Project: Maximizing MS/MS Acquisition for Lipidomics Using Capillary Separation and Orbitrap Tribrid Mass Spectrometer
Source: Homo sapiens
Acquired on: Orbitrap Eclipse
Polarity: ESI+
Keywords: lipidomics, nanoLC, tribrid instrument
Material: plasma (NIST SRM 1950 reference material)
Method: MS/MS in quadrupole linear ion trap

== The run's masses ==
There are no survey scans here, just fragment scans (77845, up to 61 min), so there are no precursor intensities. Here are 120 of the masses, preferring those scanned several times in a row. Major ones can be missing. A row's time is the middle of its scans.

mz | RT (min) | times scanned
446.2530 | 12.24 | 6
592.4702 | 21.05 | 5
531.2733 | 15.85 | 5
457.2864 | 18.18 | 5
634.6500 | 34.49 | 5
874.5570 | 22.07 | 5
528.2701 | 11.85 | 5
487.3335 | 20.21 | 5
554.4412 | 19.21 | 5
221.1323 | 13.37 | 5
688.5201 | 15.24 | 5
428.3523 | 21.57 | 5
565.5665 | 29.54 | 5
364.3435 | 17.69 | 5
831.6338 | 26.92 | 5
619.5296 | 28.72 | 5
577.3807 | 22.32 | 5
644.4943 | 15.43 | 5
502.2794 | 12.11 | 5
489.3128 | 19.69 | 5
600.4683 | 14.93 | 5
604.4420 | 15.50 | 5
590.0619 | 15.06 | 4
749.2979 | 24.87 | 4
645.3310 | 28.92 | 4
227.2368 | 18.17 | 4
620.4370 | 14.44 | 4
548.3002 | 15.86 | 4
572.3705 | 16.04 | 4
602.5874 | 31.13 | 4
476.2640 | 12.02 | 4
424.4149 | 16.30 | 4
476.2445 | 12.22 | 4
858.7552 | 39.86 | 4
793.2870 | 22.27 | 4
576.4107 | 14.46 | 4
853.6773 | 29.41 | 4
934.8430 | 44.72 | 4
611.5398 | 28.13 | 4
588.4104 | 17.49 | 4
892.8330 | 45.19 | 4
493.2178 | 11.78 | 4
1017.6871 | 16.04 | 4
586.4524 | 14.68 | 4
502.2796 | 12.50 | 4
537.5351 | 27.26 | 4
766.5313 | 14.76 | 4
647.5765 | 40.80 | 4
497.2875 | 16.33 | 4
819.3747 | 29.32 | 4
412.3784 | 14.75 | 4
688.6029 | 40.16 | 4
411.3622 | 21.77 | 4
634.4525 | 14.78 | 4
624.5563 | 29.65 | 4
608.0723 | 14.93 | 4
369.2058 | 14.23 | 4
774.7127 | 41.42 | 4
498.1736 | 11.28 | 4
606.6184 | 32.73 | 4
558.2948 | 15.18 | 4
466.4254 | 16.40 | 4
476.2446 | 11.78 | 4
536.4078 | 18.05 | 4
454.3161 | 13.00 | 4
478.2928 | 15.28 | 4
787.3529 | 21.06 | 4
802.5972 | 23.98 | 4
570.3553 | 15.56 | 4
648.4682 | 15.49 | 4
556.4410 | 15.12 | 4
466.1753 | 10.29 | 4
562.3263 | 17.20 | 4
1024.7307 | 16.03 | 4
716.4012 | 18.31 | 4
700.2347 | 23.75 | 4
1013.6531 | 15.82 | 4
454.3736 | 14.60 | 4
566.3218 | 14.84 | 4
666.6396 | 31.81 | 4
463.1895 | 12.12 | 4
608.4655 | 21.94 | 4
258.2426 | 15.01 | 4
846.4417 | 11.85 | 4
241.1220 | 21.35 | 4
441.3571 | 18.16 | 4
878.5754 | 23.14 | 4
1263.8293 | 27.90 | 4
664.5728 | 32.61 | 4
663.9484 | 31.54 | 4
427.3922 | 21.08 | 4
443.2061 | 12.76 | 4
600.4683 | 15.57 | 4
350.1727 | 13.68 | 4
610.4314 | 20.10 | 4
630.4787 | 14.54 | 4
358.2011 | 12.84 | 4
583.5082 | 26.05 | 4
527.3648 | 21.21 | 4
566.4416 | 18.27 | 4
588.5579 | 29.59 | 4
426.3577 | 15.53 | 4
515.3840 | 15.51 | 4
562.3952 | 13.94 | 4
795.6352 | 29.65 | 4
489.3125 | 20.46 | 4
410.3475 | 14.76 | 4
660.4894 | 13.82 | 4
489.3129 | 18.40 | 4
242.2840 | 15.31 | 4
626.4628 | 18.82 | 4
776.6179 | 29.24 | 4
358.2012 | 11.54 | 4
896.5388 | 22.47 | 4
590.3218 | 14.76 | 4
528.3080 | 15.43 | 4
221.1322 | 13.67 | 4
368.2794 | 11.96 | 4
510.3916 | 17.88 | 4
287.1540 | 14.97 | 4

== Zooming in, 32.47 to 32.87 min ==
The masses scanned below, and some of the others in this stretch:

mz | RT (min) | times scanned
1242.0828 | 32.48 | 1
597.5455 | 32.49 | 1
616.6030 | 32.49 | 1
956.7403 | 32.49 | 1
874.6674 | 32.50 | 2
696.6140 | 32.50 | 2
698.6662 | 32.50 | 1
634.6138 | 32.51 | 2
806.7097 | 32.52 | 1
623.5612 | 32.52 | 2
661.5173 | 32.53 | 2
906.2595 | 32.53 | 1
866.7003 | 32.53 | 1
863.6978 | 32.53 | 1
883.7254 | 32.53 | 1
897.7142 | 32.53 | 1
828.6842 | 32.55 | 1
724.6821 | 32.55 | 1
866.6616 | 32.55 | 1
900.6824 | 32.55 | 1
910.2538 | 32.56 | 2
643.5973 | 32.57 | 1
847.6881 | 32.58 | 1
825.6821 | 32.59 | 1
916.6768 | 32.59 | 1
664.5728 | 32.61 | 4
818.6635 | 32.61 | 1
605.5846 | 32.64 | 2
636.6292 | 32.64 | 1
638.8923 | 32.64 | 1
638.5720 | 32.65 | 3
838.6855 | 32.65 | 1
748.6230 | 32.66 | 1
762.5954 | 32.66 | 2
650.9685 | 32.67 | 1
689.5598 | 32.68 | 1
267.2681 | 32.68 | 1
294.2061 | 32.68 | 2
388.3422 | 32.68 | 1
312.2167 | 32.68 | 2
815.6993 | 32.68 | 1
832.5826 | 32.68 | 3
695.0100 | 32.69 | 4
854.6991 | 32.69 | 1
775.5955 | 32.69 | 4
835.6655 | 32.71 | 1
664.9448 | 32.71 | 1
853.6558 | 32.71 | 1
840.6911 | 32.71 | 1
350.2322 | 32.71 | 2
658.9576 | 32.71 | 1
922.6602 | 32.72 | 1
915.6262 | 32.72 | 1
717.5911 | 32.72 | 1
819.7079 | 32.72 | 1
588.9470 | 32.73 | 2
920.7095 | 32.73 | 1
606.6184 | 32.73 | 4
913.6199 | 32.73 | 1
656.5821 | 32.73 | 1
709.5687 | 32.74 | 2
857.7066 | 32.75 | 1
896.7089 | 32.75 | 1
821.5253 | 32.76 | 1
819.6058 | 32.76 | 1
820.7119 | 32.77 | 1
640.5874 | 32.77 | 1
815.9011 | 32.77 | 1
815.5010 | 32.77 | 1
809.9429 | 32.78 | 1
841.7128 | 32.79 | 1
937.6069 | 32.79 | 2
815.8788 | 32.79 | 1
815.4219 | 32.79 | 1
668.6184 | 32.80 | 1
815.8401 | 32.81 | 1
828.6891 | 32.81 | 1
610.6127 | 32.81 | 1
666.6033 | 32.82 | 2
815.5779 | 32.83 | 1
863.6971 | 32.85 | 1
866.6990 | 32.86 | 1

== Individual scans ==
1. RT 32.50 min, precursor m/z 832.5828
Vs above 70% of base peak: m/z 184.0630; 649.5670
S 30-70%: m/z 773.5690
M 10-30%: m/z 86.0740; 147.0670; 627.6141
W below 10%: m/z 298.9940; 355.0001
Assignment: Ion C46H84NNaO8P+, likely [M+Na]+ of C46H84NO8P; structure open. Likely class: Glycerophospholipids. This scan alone may not settle the call.
Peak formulas, by exact mass: m/z 649.5670 C41H78O3P+ (C5H6NNaO5 lost); m/z 147.0670 C9H9NO+•

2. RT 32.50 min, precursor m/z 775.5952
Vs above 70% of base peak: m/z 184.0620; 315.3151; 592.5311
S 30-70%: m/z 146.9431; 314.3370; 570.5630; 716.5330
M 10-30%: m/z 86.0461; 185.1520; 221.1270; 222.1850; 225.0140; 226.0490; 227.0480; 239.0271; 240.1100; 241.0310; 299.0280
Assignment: Tentatively the lipid PC 34:2 (C42H80NO8P, [M+NH4]+).

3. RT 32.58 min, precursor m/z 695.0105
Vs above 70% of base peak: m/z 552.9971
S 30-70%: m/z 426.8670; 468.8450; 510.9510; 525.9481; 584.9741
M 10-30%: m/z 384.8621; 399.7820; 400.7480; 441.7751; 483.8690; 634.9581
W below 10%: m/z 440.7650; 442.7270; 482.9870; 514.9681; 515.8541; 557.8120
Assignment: Likely inorganic or metal-containing ion.

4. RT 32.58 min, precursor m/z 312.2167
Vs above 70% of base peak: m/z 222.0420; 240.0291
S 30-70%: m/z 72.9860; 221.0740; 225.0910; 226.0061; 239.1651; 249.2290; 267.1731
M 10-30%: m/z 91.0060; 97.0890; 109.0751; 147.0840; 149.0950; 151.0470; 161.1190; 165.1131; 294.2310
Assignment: Best ion formula, uncertain: C17H30NO4+. Much of the strong signal is not assigned to this ion.

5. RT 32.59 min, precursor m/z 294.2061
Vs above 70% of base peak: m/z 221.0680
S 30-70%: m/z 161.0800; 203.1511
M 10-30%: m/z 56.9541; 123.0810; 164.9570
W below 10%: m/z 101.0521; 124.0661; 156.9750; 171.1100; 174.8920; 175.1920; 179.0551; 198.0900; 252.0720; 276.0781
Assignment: Best ion formula, uncertain: C17H28NO3+. Much of the strong signal is not assigned to this ion.

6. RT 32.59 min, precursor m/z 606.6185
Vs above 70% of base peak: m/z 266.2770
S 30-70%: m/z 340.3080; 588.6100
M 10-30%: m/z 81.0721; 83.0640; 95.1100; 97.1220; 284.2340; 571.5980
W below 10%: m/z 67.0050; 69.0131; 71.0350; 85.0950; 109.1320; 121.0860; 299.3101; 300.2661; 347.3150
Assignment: Ion formula C40H80NO2+; adduct and structure open. This scan alone may not settle the call.

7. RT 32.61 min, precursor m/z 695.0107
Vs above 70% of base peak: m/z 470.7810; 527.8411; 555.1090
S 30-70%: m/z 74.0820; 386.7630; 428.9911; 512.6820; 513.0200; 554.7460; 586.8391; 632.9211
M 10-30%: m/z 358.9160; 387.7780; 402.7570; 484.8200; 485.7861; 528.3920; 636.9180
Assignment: Likely inorganic or metal-containing ion.

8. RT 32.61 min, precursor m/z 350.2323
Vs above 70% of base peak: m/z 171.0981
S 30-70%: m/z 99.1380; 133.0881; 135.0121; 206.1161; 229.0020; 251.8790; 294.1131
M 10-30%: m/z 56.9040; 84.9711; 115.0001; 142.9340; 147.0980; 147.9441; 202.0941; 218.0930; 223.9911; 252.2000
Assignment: Best ion formula, uncertain: C20H32NO4+. Much of the strong signal is not assigned to this ion.

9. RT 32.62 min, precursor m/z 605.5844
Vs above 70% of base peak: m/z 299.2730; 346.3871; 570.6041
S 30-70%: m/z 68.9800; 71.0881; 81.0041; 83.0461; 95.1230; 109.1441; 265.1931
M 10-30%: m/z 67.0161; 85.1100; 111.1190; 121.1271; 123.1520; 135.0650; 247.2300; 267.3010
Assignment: No formula scored well. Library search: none.

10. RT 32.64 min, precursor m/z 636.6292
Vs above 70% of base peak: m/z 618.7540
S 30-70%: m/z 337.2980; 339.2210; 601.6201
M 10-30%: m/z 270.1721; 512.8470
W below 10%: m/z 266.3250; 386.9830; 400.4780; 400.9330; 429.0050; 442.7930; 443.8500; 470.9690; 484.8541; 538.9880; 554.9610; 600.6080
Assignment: Best ion formula, uncertain: C41H82NO3+.

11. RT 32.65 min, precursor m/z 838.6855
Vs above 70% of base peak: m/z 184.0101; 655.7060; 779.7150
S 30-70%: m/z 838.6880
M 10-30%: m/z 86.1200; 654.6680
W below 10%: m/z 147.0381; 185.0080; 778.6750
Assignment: Best ion formula, uncertain: C47H95N2NaO6P+. The selected precursor is its M+1 isotope peak.

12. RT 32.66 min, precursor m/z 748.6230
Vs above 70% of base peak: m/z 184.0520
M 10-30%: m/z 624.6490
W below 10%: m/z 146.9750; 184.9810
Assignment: Tentatively the lipid PC O-34:0 (C42H86NO7P, [M+H]+).

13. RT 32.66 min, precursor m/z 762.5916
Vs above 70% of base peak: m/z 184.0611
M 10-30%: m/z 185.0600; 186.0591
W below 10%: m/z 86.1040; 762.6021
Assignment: Best ion formula, uncertain: C42H83NO8P+. The selected precursor is its M+2 isotope peak.

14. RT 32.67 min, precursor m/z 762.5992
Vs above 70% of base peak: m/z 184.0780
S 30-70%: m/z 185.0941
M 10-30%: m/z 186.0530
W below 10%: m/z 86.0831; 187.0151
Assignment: Best ion formula, uncertain: C42H85NO8P+. Much of the strong signal is not assigned to this ion.

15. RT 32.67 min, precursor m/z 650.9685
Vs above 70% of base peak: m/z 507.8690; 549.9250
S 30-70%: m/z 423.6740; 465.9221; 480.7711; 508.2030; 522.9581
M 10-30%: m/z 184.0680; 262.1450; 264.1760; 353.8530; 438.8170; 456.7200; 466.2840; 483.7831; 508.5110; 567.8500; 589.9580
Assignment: Likely inorganic or metal-containing ion.

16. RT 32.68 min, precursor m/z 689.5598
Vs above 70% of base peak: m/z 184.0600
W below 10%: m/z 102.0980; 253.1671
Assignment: Best ion formula, uncertain: C38H78N2O6P+.

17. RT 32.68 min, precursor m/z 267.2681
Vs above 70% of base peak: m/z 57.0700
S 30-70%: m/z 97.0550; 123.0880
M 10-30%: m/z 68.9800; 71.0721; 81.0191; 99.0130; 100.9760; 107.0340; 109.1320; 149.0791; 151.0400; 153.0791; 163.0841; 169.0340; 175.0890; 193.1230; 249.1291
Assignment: Best ion formula, uncertain: C18H35O+. Much of the strong signal is not assigned to this ion.

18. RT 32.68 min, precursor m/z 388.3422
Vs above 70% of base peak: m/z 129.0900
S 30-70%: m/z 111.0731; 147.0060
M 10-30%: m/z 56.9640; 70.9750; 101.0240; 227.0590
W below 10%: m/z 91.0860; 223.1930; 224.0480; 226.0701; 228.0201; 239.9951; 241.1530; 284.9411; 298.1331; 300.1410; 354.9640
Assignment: Best ion formula, uncertain: C22H46NO4+. Much of the strong signal is not assigned to this ion.

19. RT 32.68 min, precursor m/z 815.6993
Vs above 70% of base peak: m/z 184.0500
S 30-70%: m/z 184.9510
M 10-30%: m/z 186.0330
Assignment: Best ion formula, uncertain: C47H96N2O6P+. This ion alone may not settle the call.

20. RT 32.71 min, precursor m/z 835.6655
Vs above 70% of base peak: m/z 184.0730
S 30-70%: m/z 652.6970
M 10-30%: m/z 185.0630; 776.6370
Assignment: Ion formula C47H93N2NaO6P+; adduct and structure open. Likely class: Sphingolipids. This scan alone may not settle the call.
Peak formulas, by exact mass: m/z 652.6970 C43H90NO2+ (C4H3NNaO4P lost)

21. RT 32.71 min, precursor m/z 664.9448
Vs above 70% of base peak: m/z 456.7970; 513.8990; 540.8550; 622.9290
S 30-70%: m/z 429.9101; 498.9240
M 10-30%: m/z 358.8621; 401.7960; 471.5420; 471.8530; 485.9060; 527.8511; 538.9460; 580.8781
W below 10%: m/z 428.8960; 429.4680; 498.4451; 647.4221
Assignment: Likely inorganic or metal-containing ion.

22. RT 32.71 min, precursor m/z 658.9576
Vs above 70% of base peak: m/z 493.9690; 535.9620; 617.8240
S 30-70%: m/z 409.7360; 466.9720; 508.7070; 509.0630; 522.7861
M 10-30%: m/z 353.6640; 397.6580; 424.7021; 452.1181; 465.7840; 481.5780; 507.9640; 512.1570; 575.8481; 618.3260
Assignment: Likely inorganic or metal-containing ion.

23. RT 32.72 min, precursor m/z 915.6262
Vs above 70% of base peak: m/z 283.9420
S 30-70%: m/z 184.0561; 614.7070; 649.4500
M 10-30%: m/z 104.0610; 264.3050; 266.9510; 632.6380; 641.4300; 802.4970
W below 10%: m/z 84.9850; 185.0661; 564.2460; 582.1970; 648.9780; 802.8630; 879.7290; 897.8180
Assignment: Best ion formula, uncertain: C52H93KO8P+. This ion alone may not settle the call. Much of the strong signal is not assigned to this ion.

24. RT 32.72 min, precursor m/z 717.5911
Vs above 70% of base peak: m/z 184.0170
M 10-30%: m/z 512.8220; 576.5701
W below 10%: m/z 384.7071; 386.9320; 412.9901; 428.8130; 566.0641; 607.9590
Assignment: Best ion formula, uncertain: C40H82N2O6P+.

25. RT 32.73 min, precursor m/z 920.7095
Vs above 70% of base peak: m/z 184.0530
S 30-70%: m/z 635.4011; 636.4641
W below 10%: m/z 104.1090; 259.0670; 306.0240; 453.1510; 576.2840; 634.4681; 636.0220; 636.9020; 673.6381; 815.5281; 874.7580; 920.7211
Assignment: Best ion formula, uncertain: C54H99NO8P+. This scan alone may not settle the call.

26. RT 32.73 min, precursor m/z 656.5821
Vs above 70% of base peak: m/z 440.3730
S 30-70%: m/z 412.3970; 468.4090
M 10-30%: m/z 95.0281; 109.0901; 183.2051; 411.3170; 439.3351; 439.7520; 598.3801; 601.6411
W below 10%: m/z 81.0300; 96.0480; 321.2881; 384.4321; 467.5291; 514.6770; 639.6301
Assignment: Best ion formula, uncertain: C39H78NO6+.

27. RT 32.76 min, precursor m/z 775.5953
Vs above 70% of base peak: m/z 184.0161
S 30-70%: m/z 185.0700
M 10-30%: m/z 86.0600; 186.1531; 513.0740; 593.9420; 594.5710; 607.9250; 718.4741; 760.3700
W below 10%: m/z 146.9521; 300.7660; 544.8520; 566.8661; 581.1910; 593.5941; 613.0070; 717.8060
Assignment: Probably PC 34:2, C42H80NO8P, as [M+NH4]+.
Peak formulas, by exact mass: m/z 593.5941 C38H77N2O2+ (C4H7O6P lost); m/z 185.0700 C11H9N2O+; m/z 184.0161 C7H7NO3P+; m/z 86.0600 C4H8NO+

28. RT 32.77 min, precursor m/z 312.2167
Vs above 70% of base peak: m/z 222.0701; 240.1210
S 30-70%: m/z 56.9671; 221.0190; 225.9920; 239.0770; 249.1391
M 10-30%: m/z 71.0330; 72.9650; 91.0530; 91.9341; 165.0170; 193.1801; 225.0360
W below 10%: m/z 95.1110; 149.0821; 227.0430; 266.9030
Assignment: Best ion formula, uncertain: C17H30NO4+. This scan alone may not settle the call. Much of the strong signal is not assigned to this ion.

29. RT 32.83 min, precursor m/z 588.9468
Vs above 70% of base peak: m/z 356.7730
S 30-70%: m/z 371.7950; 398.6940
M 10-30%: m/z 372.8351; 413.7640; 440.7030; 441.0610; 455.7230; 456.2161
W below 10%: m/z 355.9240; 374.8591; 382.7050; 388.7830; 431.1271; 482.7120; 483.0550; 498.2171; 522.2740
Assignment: Likely inorganic or metal-containing ion.

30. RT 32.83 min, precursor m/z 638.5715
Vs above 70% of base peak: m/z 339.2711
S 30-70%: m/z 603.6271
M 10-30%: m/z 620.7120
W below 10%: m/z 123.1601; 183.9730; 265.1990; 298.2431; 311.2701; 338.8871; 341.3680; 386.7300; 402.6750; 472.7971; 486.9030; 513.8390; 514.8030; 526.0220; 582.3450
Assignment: Best ion formula, uncertain: C39H76NO5+. This scan alone may not settle the call.

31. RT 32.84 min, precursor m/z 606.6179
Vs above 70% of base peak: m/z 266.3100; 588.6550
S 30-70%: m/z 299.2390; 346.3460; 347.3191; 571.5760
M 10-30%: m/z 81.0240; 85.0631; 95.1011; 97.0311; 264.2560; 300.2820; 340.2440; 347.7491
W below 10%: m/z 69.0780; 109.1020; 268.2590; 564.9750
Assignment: Ion formula C40H80NO2+; adduct and structure open. This scan alone may not settle the call.

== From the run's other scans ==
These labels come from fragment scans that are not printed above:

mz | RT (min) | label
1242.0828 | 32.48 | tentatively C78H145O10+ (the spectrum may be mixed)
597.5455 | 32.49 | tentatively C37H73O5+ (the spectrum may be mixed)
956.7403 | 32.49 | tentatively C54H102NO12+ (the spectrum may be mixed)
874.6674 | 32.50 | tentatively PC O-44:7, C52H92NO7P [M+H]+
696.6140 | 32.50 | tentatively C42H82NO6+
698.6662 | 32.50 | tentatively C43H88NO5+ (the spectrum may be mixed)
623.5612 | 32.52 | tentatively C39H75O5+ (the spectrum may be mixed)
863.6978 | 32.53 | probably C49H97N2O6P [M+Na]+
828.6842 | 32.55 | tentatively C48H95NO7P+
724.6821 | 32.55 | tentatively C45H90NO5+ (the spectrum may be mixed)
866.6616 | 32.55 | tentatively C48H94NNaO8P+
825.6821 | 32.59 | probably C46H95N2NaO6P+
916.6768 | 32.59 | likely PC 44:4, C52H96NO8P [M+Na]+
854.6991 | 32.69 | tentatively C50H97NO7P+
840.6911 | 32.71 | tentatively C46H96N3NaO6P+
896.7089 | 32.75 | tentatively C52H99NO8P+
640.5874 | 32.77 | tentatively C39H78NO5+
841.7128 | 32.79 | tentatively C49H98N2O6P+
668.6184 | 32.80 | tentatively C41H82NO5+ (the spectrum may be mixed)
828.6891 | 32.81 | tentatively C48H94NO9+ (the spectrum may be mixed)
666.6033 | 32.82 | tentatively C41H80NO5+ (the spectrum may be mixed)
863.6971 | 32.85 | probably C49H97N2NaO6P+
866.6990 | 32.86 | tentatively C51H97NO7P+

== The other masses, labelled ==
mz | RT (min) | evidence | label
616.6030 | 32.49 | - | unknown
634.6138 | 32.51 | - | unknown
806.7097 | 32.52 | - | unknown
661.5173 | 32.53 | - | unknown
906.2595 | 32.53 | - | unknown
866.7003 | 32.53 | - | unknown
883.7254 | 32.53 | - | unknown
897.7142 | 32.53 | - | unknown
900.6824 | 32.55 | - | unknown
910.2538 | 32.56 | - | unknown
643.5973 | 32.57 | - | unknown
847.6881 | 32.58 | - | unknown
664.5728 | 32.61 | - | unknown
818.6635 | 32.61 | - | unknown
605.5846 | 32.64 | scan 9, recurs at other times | unknown (perhaps background, or a peak's tail)
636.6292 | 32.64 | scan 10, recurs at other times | tentatively C41H82NO3+ (perhaps background, or a peak's tail)
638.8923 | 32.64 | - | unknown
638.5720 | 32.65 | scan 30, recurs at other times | tentatively C39H76NO5+ (perhaps background, or a peak's tail)
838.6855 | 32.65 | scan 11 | perhaps an isotope peak of C47H95N2NaO6P+
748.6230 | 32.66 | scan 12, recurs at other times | tentatively PC O-34:0, C42H86NO7P [M+H]+ (perhaps background, or a peak's tail)
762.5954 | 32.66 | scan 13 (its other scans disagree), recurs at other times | perhaps an isotope peak of C42H83NO8P+ (perhaps background, or a peak's tail)
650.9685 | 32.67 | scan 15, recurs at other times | probably an inorganic or metal-containing ion (perhaps background, or a peak's tail)
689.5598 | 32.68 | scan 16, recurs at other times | tentatively C38H78N2O6P+ (perhaps background, or a peak's tail)
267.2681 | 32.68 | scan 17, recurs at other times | tentatively C18H35O+ (the spectrum may be mixed) (perhaps background, or a peak's tail)
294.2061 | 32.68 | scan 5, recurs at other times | tentatively C17H28NO3+ (the spectrum may be mixed) (perhaps background, or a peak's tail)
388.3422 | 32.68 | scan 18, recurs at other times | tentatively C22H46NO4+ (the spectrum may be mixed) (perhaps background, or a peak's tail)
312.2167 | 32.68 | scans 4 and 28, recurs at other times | tentatively C17H30NO4+ (the spectrum may be mixed) (perhaps background, or a peak's tail)
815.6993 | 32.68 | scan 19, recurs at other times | tentatively C47H96N2O6P+ (perhaps background, or a peak's tail)
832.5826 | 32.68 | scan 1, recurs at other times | probably C46H84NO8P [M+Na]+ (perhaps background, or a peak's tail)
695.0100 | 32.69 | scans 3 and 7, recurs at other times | probably an inorganic or metal-containing ion (perhaps background, or a peak's tail)
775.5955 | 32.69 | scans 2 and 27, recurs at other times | likely PC 34:2, C42H80NO8P [M+NH4]+ (perhaps background, or a peak's tail)
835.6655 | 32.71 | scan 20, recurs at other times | probably C47H93N2NaO6P+ (perhaps background, or a peak's tail)
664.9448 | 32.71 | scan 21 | probably an inorganic or metal-containing ion
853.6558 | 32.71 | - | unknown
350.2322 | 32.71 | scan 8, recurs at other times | tentatively C20H32NO4+ (the spectrum may be mixed) (perhaps background, or a peak's tail)
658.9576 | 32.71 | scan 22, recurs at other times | probably an inorganic or metal-containing ion (perhaps background, or a peak's tail)
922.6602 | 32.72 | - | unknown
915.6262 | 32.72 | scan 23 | tentatively C52H93KO8P+ (the spectrum may be mixed)
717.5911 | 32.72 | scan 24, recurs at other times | tentatively C40H82N2O6P+ (perhaps background, or a peak's tail)
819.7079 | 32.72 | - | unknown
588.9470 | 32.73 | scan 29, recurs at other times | probably an inorganic or metal-containing ion (perhaps background, or a peak's tail)
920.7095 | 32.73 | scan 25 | tentatively C54H99NO8P+
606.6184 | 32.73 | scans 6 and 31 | probably C40H80NO2+
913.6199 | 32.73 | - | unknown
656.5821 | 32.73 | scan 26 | tentatively C39H78NO6+
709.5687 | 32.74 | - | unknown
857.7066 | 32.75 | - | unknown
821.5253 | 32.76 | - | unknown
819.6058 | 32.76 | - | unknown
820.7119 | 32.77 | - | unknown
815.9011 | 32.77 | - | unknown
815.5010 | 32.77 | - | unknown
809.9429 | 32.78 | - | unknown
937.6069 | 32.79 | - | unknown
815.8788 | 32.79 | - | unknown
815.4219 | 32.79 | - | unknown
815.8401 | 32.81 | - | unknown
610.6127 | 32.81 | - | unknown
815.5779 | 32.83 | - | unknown